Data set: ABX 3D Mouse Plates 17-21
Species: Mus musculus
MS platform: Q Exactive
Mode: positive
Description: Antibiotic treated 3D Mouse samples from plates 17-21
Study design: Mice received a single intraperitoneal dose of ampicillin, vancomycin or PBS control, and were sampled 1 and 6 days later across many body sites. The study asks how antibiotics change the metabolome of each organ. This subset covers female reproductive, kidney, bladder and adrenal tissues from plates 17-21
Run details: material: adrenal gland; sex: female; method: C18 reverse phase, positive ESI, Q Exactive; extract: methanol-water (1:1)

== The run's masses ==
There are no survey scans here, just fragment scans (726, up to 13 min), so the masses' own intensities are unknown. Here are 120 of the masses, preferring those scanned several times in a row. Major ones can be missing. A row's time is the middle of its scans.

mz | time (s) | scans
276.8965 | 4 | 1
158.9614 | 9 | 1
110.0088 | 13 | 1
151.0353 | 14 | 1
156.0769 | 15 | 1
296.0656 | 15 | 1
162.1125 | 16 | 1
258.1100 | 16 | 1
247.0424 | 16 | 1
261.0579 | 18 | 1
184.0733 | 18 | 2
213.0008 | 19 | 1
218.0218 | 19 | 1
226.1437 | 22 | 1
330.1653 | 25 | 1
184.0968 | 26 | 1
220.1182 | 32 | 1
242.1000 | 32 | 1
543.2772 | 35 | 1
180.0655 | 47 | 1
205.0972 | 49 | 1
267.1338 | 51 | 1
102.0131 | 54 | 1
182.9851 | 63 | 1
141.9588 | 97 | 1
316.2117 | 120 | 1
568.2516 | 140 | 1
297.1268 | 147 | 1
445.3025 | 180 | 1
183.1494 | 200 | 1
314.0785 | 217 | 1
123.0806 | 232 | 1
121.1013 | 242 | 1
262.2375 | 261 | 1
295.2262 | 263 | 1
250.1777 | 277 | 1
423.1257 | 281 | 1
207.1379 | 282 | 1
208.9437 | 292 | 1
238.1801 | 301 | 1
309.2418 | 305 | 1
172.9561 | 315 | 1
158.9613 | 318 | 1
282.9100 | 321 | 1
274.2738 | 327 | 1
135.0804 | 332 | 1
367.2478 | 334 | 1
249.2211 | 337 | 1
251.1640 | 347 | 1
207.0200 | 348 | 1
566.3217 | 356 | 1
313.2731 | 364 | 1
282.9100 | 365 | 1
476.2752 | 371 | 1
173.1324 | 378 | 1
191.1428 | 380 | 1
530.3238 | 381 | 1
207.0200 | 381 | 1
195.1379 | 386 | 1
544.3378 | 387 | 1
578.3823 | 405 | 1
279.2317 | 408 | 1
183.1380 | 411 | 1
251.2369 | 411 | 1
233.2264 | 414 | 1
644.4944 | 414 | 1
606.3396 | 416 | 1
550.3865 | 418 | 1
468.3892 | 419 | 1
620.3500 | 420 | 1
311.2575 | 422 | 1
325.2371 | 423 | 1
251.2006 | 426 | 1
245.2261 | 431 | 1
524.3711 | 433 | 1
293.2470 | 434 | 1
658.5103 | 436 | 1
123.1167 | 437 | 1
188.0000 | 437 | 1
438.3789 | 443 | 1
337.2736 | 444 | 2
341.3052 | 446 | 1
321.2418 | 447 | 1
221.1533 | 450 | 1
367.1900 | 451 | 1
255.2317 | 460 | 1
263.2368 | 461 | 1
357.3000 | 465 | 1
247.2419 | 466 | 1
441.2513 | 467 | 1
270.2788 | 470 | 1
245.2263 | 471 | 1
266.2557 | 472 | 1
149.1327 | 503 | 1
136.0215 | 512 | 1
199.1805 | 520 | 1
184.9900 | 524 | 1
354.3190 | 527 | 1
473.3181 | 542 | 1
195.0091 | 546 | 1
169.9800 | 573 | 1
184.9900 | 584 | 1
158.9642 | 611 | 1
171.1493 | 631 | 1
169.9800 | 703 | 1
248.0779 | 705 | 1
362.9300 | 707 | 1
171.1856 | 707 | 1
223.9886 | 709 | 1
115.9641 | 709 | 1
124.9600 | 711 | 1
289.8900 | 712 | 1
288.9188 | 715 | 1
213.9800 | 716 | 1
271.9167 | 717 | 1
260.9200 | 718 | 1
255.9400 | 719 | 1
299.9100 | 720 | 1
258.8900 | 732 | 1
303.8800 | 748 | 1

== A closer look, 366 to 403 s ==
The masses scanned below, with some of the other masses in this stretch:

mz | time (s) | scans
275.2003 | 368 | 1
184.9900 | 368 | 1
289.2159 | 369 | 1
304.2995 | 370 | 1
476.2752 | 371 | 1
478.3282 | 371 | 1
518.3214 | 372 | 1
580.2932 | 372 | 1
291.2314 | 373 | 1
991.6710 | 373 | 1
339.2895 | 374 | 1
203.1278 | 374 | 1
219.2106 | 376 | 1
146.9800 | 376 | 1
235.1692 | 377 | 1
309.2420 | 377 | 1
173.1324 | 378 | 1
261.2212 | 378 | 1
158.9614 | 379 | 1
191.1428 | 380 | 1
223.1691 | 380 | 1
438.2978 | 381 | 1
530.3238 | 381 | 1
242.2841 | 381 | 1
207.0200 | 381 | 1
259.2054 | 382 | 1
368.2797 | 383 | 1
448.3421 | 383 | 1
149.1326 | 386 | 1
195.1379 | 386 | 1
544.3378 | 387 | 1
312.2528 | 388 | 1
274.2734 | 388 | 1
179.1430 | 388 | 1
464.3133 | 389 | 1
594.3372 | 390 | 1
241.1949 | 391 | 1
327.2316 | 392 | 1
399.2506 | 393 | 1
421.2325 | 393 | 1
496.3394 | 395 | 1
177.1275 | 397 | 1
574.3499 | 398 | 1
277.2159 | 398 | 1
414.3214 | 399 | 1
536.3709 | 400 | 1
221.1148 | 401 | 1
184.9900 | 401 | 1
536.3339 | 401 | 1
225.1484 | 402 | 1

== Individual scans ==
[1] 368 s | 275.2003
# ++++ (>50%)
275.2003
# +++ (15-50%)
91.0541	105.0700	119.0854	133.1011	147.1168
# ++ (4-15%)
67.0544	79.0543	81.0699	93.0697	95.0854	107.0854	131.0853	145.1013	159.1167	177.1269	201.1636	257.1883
The ion is C18H27O2+. Estimated probability 1.00.
Peak assignments:
- 275.2003 precursor
- 201.1636 C15H21+
- 177.1269 C12H17O+
- 159.1167 C12H15+
- 147.1168 C11H15+
- 145.1013 C11H13+
- 133.1011 C10H13+
- 131.0853 C10H11+
- 119.0854 C9H11+
- 107.0854 C8H11+
- 105.0700 C8H9+
- 95.0854 C7H11+
- 93.0697 C7H9+
- 91.0541 C7H7+
- 81.0699 C6H9+
- 79.0543 C6H7+
- 67.0544 C5H7+

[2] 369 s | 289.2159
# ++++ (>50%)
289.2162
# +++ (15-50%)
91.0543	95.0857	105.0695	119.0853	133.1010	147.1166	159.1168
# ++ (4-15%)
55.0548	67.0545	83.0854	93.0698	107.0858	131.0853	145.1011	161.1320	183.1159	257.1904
The ion is C19H29O2+. Estimated probability 1.00.
Peak assignments:
- 289.2162 precursor
- 257.1904 C18H25O+
- 161.1320 C12H17+
- 159.1168 C12H15+
- 147.1166 C11H15+
- 145.1011 C11H13+
- 133.1010 C10H13+
- 131.0853 C10H11+
- 119.0853 C9H11+
- 107.0858 C8H11+
- 105.0695 C8H9+
- 95.0857 C7H11+
- 93.0698 C7H9+
- 91.0543 C7H7+
- 83.0854 C6H11+
- 67.0545 C5H7+
- 55.0548 C4H7+

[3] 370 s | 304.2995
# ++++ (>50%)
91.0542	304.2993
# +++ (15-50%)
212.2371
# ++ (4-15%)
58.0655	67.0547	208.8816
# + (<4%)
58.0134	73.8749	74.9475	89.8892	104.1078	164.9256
Benzododecinium, CCCCCCCCCCCC[N+](C)(C)Cc1ccccc1 or a close isomer (C21H38N, [M]+). Estimated probability 0.95.
Peak assignments:
- 304.2993 precursor
- 212.2371 C14H30N+
- 91.0542 C7H7+
- 67.0547 C5H7+
- 58.0655 C3H8N+

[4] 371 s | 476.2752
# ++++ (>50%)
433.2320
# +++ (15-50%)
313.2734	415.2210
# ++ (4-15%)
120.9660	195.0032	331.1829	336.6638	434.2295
[M+Na]+ of LPE 16:0, C21H44NO7P; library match, given at the level the spectrum supports.
Peak assignments:
- 433.2320 C19H39NaO7P+
- 415.2210 C19H37NaO6P+
- 313.2734 C19H37O3+
- 195.0032 C3H9NaO6P+

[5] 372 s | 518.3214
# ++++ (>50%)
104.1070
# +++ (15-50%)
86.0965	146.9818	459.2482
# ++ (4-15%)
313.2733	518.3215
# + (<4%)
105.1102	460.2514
Lipid LPC 16:0 (C24H50NO7P, [M+Na]+), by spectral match.
Peak assignments:
- 518.3215 precursor
- 459.2482 C21H41NaO7P+
- 313.2733 C19H37O3+
- 146.9818 C2H5NaO4P+
- 104.1070 C5H14NO+
- 86.0965 C5H12N+

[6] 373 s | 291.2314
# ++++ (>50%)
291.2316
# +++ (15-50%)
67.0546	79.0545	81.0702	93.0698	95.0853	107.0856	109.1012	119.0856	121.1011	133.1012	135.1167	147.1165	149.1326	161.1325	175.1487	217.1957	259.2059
The ion is C19H31O2+. Estimated probability 1.00. Likely class: Fatty Acyls.
Peak assignments:
- 291.2316 precursor
- 259.2059 C18H27O+
- 217.1957 C16H25+
- 175.1487 C13H19+
- 161.1325 C12H17+
- 149.1326 C11H17+
- 147.1165 C11H15+
- 135.1167 C10H15+
- 133.1012 C10H13+
- 121.1011 C9H13+
- 119.0856 C9H11+
- 109.1012 C8H13+
- 107.0856 C8H11+
- 95.0853 C7H11+
- 93.0698 C7H9+
- 81.0702 C6H9+
- 79.0545 C6H7+
- 67.0546 C5H7+

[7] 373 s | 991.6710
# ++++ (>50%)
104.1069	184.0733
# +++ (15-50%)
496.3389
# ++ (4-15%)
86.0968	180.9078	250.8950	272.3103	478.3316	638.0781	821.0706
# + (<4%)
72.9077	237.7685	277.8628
Elutes with scan 5, and the two masses fit one molecule, C24H50NO7P, as [M+Na]+ there and [2M+H]+ here. So this ion is probably C48H101N2O14P2+.
Peak assignments:
- 496.3389 C24H51NO7P+
- 478.3316 C31H44NO3+
- 184.0733 C5H15NO4P+
- 104.1069 C5H14NO+
- 86.0968 C5H12N+

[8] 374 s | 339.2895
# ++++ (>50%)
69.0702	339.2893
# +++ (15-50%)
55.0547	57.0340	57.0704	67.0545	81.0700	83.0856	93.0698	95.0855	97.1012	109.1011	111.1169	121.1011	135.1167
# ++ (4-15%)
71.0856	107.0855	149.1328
Ion C21H39O3+, likely [M+H-H2O]+ of C21H40O4; structure open. Estimated probability 0.98.
Peak assignments:
- 339.2893 precursor
- 149.1328 C11H17+
- 135.1167 C10H15+
- 121.1011 C9H13+
- 111.1169 C8H15+
- 109.1011 C8H13+
- 107.0855 C8H11+
- 97.1012 C7H13+
- 95.0855 C7H11+
- 93.0698 C7H9+
- 83.0856 C6H11+
- 81.0700 C6H9+
- 71.0856 C5H11+
- 69.0702 C5H9+
- 67.0545 C5H7+
- 57.0704 C4H9+
- 57.0340 C3H5O+
- 55.0547 C4H7+

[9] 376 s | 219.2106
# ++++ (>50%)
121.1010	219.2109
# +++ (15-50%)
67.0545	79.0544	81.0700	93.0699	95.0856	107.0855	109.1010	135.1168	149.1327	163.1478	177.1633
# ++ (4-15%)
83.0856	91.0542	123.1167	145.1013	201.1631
The ion is C16H27+. Estimated probability 1.00.
Peak assignments:
- 219.2109 precursor
- 177.1633 C13H21+
- 163.1478 C12H19+
- 149.1327 C11H17+
- 135.1168 C10H15+
- 123.1167 C9H15+
- 121.1010 C9H13+
- 109.1010 C8H13+
- 107.0855 C8H11+
- 95.0856 C7H11+
- 93.0699 C7H9+
- 91.0542 C7H7+
- 83.0856 C6H11+
- 81.0700 C6H9+
- 79.0544 C6H7+
- 67.0545 C5H7+

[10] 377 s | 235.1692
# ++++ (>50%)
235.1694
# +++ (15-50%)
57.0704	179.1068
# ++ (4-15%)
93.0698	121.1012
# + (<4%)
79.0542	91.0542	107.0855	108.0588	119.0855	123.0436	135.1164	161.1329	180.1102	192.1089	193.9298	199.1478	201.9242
Ion C15H23O2+, likely [M+H]+ of C15H22O2; structure open. Estimated probability 0.95.
Peak assignments:
- 235.1694 precursor
- 199.1478 C15H19+
- 179.1068 C11H15O2+
- 161.1329 C12H17+
- 135.1164 C10H15+
- 123.0436 C7H7O2+
- 121.1012 C9H13+
- 119.0855 C9H11+
- 107.0855 C8H11+
- 93.0698 C7H9+
- 91.0542 C7H7+
- 79.0542 C6H7+
- 57.0704 C4H9+
Possible structures for C15H22O2 [M+H]+ (probability):
- 0.14 3,5-Di-tert-butylbenzoic acid, CC(C)(C)c1cc(C(=O)O)cc(C(C)(C)C)c1
- 0.07 3,5-Ditert-butyl-4-hydroxybenzaldehyde, CC(C)(C)c1cc(C=O)cc(C(C)(C)C)c1O
- 0.06 3,5-Di-tert-butylsalicylaldehyde, CC(C)(C)c1cc(C=O)c(O)c(C(C)(C)C)c1
- 0.04 3,4-ditert-butylbenzoic acid, CC(C)(C)c1ccc(C(=O)O)cc1C(C)(C)C
- 0.03 3,5-bis(2-methylpropyl)benzoic acid, CC(C)Cc1cc(CC(C)C)cc(C(=O)O)c1
- 0.66 other

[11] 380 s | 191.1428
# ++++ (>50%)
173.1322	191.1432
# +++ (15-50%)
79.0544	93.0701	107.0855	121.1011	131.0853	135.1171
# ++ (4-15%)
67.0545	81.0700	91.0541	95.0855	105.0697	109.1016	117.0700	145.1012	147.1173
The ion is C13H19O+. Estimated probability 1.00.
Peak assignments:
- 191.1432 precursor
- 173.1322 C13H17+
- 147.1173 C11H15+
- 145.1012 C11H13+
- 135.1171 C10H15+
- 131.0853 C10H11+
- 121.1011 C9H13+
- 117.0700 C9H9+
- 109.1016 C8H13+
- 107.0855 C8H11+
- 105.0697 C8H9+
- 95.0855 C7H11+
- 93.0701 C7H9+
- 91.0541 C7H7+
- 81.0700 C6H9+
- 79.0544 C6H7+
- 67.0545 C5H7+

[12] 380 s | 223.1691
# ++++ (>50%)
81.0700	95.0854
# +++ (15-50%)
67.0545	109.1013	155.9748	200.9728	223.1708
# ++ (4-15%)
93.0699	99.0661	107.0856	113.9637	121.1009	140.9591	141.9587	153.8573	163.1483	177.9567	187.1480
The ion is C14H23O2+. Estimated probability 1.00.
Peak assignments:
- 223.1708 precursor
- 187.1480 C14H19+
- 163.1483 C12H19+
- 121.1009 C9H13+
- 109.1013 C8H13+
- 107.0856 C8H11+
- 95.0854 C7H11+
- 93.0699 C7H9+
- 81.0700 C6H9+
- 67.0545 C5H7+

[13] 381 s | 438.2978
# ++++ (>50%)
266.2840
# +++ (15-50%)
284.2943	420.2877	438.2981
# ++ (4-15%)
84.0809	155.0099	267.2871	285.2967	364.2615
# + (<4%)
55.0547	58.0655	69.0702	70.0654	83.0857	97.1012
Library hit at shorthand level: LPE O-16:1 | C21H44NO6P | [M+H]+.
Peak assignments:
- 438.2981 precursor
- 420.2877 C21H43NO5P+
- 364.2615 C18H39NO4P+
- 284.2943 C18H38NO+
- 266.2840 C18H36N+
- 155.0099 C3H8O5P+
- 97.1012 C7H13+
- 84.0809 C5H10N+
- 83.0857 C6H11+

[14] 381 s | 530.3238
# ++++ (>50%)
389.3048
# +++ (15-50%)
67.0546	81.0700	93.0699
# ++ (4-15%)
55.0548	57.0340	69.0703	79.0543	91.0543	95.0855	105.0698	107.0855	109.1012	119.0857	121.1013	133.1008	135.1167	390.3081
Level 3: LPE 22:4 | C27H48NO7P | [M+H]+.
Peak assignments:
- 389.3048 C25H41O3+
- 135.1167 C10H15+
- 133.1008 C10H13+
- 121.1013 C9H13+
- 119.0857 C9H11+
- 109.1012 C8H13+
- 107.0855 C8H11+
- 105.0698 C8H9+
- 95.0855 C7H11+
- 93.0699 C7H9+
- 91.0543 C7H7+
- 81.0700 C6H9+
- 79.0543 C6H7+
- 69.0703 C5H9+
- 67.0546 C5H7+
- 57.0340 C3H5O+
- 55.0548 C4H7+

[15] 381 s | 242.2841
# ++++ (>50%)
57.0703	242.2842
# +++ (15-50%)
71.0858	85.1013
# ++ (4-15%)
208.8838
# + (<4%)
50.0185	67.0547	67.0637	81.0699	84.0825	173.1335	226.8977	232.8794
The ion is C16H36N+. Estimated probability 1.00. Likely class: Organonitrogen compounds.
Peak assignments:
- 242.2842 precursor
- 85.1013 C6H13+
- 71.0858 C5H11+
- 57.0703 C4H9+

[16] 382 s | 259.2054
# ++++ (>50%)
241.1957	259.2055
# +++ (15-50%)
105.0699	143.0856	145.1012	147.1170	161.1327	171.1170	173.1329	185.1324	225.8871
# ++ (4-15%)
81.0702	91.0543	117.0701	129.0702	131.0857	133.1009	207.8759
The ion is C18H27O+. Estimated probability 1.00. Likely class: Fatty Acyls.
Peak assignments:
- 259.2055 precursor
- 241.1957 C18H25+
- 185.1324 C14H17+
- 173.1329 C13H17+
- 171.1170 C13H15+
- 161.1327 C12H17+
- 147.1170 C11H15+
- 145.1012 C11H13+
- 143.0856 C11H11+
- 133.1009 C10H13+
- 131.0857 C10H11+
- 129.0702 C10H9+
- 117.0701 C9H9+
- 105.0699 C8H9+
- 91.0543 C7H7+
- 81.0702 C6H9+

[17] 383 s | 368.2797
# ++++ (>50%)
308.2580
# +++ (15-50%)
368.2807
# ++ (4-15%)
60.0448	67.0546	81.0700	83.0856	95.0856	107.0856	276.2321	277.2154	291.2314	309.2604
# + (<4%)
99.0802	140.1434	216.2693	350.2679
The ion is C21H38NO4+. Estimated probability 1.00.
Peak assignments:
- 368.2807 precursor
- 308.2580 C19H34NO2+
- 291.2314 C19H31O2+
- 277.2154 C18H29O2+
- 276.2321 C18H30NO+
- 107.0856 C8H11+
- 95.0856 C7H11+
- 83.0856 C6H11+
- 81.0700 C6H9+
- 67.0546 C5H7+
- 60.0448 C2H6NO+

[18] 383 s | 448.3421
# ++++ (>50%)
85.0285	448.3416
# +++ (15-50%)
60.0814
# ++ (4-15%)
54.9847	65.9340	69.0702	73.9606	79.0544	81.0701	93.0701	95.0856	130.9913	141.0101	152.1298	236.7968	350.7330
C27H45NO4, [M+H]+: CAR 20:4 or an isomer (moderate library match).
Peak assignments:
- 448.3416 precursor
- 95.0856 C7H11+
- 93.0701 C7H9+
- 85.0285 C4H5O2+
- 81.0701 C6H9+
- 79.0544 C6H7+
- 69.0702 C5H9+
- 60.0814 C3H10N+

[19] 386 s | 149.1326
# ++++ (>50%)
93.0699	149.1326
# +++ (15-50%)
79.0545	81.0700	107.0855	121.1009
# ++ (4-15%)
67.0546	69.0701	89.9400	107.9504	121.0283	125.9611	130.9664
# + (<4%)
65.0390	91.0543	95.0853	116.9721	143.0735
The ion is C11H17+. Estimated probability 1.00.
Peak assignments:
- 149.1326 precursor
- 121.1009 C9H13+
- 107.0855 C8H11+
- 95.0853 C7H11+
- 93.0699 C7H9+
- 91.0543 C7H7+
- 81.0700 C6H9+
- 79.0545 C6H7+
- 69.0701 C5H9+
- 67.0546 C5H7+
- 65.0390 C5H5+

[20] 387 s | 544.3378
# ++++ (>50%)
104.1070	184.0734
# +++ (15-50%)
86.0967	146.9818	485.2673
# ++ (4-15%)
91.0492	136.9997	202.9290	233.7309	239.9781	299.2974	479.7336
Ion C26H52NNaO7P+, likely [M+Na]+ of C26H52NO7P; structure open. Estimated probability 0.95.
Peak assignments:
- 146.9818 C2H5NaO4P+
- 104.1070 C5H14NO+
- 86.0967 C5H12N+

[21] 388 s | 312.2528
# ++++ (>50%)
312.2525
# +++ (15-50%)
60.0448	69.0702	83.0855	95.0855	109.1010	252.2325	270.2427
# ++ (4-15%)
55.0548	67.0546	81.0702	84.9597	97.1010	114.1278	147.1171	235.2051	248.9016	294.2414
The ion is C18H34NO3+. Estimated probability 0.99.
Peak assignments:
- 312.2525 precursor
- 270.2427 C16H32NO2+
- 252.2325 C16H30NO+
- 235.2051 C16H27O+
- 147.1171 C11H15+
- 114.1278 C7H16N+
- 109.1010 C8H13+
- 97.1010 C7H13+
- 95.0855 C7H11+
- 83.0855 C6H11+
- 81.0702 C6H9+
- 69.0702 C5H9+
- 67.0546 C5H7+
- 60.0448 C2H6NO+
- 55.0548 C4H7+

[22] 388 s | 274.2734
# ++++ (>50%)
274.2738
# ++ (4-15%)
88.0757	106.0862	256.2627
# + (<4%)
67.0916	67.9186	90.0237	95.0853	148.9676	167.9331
Ion C16H36NO2+, likely [M+H]+ of C16H35NO2; structure open. Estimated probability 0.95.
Peak assignments:
- 274.2738 precursor
- 256.2627 C16H34NO+
- 106.0862 C4H12NO2+
- 95.0853 C7H11+
- 88.0757 C4H10NO+
Possible structures (probability):
- 0.46 Lauryldiethanolamine, CCCCCCCCCCCCN(CCO)CCO as [M+H]+
- 0.14 Palmitic acid, CCCCCCCCCCCCCCCC(=O)O as [M+NH4]+
- 0.40 other

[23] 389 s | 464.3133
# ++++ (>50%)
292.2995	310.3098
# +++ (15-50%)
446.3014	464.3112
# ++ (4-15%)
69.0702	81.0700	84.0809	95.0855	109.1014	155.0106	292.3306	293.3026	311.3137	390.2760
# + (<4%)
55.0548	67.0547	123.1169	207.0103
Ion C23H47NO6P+, likely [M+H]+ of C23H46NO6P; structure open. Estimated probability 0.97.
Peak assignments:
- 464.3112 precursor
- 446.3014 C23H45NO5P+
- 390.2760 C20H41NO4P+
- 310.3098 C20H40NO+
- 292.2995 C20H38N+
- 155.0106 C3H8O5P+
- 109.1014 C8H13+
- 95.0855 C7H11+
- 84.0809 C5H10N+
- 81.0700 C6H9+
- 69.0702 C5H9+
Possible structures for C23H46NO6P [M+H]+ (probability):
- 0.13 CCCCCC=CCC=CCCCCCCCCNCCOP(=O)(O)OCC(O)CO (in silico)
- 0.87 other

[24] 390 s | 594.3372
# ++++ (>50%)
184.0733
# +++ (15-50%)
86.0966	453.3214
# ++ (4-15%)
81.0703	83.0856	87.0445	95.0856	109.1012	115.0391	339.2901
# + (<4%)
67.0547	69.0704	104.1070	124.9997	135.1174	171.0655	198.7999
The ion is C28H53NO10P+. Estimated probability 0.98. Likely class: Glycerophospholipids.
Peak assignments:
- 453.3214 C26H45O6+
- 339.2901 C21H39O3+
- 184.0733 C5H15NO4P+
- 115.0391 C5H7O3+
- 109.1012 C8H13+
- 95.0856 C7H11+
- 87.0445 C4H7O2+
- 86.0966 C5H12N+
- 83.0856 C6H11+
- 81.0703 C6H9+

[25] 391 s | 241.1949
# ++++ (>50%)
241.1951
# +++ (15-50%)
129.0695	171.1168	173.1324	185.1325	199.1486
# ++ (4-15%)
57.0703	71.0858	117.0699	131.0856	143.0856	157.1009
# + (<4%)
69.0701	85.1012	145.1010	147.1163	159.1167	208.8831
The ion is C18H25+. Estimated probability 0.99.
Peak assignments:
- 241.1951 precursor
- 199.1486 C15H19+
- 185.1325 C14H17+
- 173.1324 C13H17+
- 171.1168 C13H15+
- 159.1167 C12H15+
- 157.1009 C12H13+
- 147.1163 C11H15+
- 145.1010 C11H13+
- 143.0856 C11H11+
- 131.0856 C10H11+
- 129.0695 C10H9+
- 117.0699 C9H9+
- 85.1012 C6H13+
- 71.0858 C5H11+
- 69.0701 C5H9+
- 57.0703 C4H9+

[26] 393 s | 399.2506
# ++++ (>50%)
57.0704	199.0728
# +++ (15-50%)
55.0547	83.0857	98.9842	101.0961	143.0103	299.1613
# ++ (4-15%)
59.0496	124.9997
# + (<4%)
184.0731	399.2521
[M+H]+ of C18H39O7P: Tri(butoxyethyl)phosphate, CCCCOCCOP(=O)(OCCOCCCC)OCCOCCCC. Estimated probability 0.97. Likely class: Organic phosphoric acids and derivatives.
Peak assignments:
- 399.2521 precursor
- 299.1613 C12H28O6P+
- 199.0728 C6H16O5P+
- 143.0103 C2H8O5P+
- 124.9997 C2H6O4P+
- 101.0961 C6H13O+
- 98.9842 H4O4P+
- 83.0857 C6H11+
- 59.0496 C3H7O+
- 57.0704 C4H9+
- 55.0547 C4H7+
Possible structures for C18H39O7P [M+H]+ (probability):
- 0.97 Tri(butoxyethyl)phosphate, CCCCOCCOP(=O)(OCCOCCCC)OCCOCCCC
- 0.03 other

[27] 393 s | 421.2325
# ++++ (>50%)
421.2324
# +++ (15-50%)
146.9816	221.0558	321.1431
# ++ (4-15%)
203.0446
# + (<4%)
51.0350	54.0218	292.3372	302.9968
Appears at about the same time as scan 26, and the two masses fit one molecule, C18H39O7P, as [M+H]+ there and [M+Na]+ here. So this ion is probably C18H39NaO7P+.
Peak assignments:
- 421.2324 precursor
- 321.1431 C12H27NaO6P+
- 221.0558 C6H15NaO5P+
- 203.0446 C6H13NaO4P+
- 146.9816 C2H5NaO4P+
Possible structures for C18H39O7P [M+Na]+ (probability):
- 0.17 Tri(butoxyethyl)phosphate, CCCCOCCOP(=O)(OCCOCCCC)OCCOCCCC
- 0.83 other

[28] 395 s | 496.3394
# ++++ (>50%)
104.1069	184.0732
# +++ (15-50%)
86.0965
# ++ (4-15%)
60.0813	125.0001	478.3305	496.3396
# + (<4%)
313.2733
Lipid: LPC 16:0 (C24H50NO7P, [M+H]+). Branching and the place of the chain on the backbone are not determined.
Peak assignments:
- 496.3396 precursor
- 478.3305 C24H49NO6P+
- 184.0732 C5H15NO4P+
- 125.0001 C2H6O4P+
- 104.1069 C5H14NO+
- 86.0965 C5H12N+
- 60.0813 C3H10N+

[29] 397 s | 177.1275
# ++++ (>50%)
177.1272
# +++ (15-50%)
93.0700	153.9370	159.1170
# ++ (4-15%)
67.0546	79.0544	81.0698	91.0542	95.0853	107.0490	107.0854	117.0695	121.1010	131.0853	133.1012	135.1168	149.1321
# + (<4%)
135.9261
The ion is C12H17O+. Estimated probability 1.00.
Peak assignments:
- 177.1272 precursor
- 159.1170 C12H15+
- 149.1321 C11H17+
- 135.1168 C10H15+
- 133.1012 C10H13+
- 131.0853 C10H11+
- 121.1010 C9H13+
- 117.0695 C9H9+
- 107.0854 C8H11+
- 107.0490 C7H7O+
- 95.0853 C7H11+
- 93.0700 C7H9+
- 91.0542 C7H7+
- 81.0698 C6H9+
- 79.0544 C6H7+
- 67.0546 C5H7+

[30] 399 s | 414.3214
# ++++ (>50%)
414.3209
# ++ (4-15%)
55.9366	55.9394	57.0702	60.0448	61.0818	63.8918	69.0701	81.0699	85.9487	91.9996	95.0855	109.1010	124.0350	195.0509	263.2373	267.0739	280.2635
The ion is C23H44NO5+. Estimated probability 0.91.
Peak assignments:
- 414.3209 precursor
- 280.2635 C18H34NO+
- 263.2373 C18H31O+
- 109.1010 C8H13+
- 95.0855 C7H11+
- 81.0699 C6H9+
- 69.0701 C5H9+
- 60.0448 C2H6NO+
- 57.0702 C4H9+
Possible structures (probability):
- 0.10 Pimilprost, CCCCC(C)CC(O)C=CC1C(O)CC2CC(CCOCC(=O)OC)CC21 as [M+NH4]+
- 0.03 [2-acetamido-2-(acetyloxymethyl)hexadecyl] acetate, CCCCCCCCCCCCCCC(COC(C)=O)(COC(C)=O)NC(C)=O as [M+H]+
- 0.87 other

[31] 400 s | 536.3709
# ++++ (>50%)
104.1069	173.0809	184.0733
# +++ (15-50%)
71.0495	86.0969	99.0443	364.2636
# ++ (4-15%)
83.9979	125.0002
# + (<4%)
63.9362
Fragments are those of a lysophosphatidylcholine. Mass fits LPC 19:1, C27H54NO7P, as [M+H]+. The chain is known only by its carbons and double bonds.
Peak assignments:
- 184.0733 C5H15NO4P+
- 173.0809 C8H13O4+
- 125.0002 C2H6O4P+
- 104.1069 C5H14NO+
- 99.0443 C5H7O2+
- 86.0969 C5H12N+
- 71.0495 C4H7O+

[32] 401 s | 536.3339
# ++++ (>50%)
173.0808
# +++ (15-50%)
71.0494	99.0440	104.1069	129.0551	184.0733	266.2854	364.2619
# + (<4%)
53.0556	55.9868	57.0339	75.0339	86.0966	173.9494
The ion is C26H51NO8P+. Estimated probability 0.98.
Peak assignments:
- 364.2619 C18H39NO4P+
- 184.0733 C5H15NO4P+
- 173.0808 C8H13O4+
- 129.0551 C6H9O3+
- 104.1069 C5H14NO+
- 99.0440 C5H7O2+
- 71.0494 C4H7O+

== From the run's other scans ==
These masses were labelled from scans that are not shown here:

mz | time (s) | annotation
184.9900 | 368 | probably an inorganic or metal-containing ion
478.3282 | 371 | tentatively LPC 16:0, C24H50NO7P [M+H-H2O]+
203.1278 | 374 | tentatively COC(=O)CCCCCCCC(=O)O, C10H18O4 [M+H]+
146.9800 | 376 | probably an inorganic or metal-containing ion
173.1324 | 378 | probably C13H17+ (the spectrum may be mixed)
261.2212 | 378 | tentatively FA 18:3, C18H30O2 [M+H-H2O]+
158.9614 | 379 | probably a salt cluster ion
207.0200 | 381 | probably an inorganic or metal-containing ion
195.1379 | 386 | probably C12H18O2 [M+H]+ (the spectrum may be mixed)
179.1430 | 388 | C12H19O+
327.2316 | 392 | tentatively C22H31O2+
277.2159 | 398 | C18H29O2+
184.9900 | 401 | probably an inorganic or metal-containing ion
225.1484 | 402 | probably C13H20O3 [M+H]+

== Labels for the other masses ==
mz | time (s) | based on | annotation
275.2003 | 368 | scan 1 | C18H27O2+
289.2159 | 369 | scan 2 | C19H29O2+
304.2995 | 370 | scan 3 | Benzododecinium or an isomer, C21H38N [M]+, usually a lab contaminant
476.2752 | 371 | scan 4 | putatively LPE 16:0, C21H44NO7P [M+Na]+
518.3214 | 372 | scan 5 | putatively LPC 16:0, C24H50NO7P [M+Na]+
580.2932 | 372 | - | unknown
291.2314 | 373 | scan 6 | C19H31O2+
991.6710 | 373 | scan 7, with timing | probably [2M+H]+ of the molecule that gives 518.3214 (putatively LPC 16:0)
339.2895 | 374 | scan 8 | probably C21H40O4 [M+H-H2O]+
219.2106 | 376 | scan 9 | C16H27+
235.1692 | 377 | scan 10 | probably C15H22O2 [M+H]+
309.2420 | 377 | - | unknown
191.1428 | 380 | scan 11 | C13H19O+
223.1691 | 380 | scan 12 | C14H23O2+
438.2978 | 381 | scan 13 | putatively LPE O-16:1, C21H44NO6P [M+H]+
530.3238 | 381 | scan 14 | LPE 22:4, C27H48NO7P [M+H]+
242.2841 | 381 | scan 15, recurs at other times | C16H36N+ (perhaps background, or a peak's tail)
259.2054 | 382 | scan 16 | C18H27O+
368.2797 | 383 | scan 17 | C21H38NO4+
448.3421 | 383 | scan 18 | tentatively CAR 20:4 or an isomer, C27H45NO4 [M+H]+
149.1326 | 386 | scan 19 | C11H17+
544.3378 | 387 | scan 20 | probably C26H52NO7P [M+Na]+
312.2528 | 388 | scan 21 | C18H34NO3+
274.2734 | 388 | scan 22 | probably C16H35NO2 [M+H]+
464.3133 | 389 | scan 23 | probably C23H46NO6P [M+H]+
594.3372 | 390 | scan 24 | C28H53NO10P+
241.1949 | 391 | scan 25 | C18H25+
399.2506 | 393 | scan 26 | Tri(butoxyethyl)phosphate, C18H39O7P [M+H]+, usually a lab contaminant
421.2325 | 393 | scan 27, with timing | probably [M+Na]+ of the molecule that gives 399.2506 (Tri(butoxyethyl)phosphate), usually a lab contaminant
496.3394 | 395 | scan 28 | LPC 16:0, C24H50NO7P [M+H]+
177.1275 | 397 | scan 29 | C12H17O+
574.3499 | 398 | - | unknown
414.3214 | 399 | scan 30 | C23H44NO5+
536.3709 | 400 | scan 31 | LPC 19:1, C27H54NO7P [M+H]+
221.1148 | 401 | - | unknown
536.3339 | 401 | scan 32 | C26H51NO8P+

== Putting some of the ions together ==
- At 372 s, 2 masses probably come from one molecule, putatively LPC 16:0 (C24H50NO7P): 518.3214 [M+Na]+ and 991.6710 [2M+H]+.
- At 393 s, 2 masses probably come from one molecule, Tri(butoxyethyl)phosphate (C18H39O7P), usually a lab contaminant: 399.2506 [M+H]+ and 421.2325 [M+Na]+.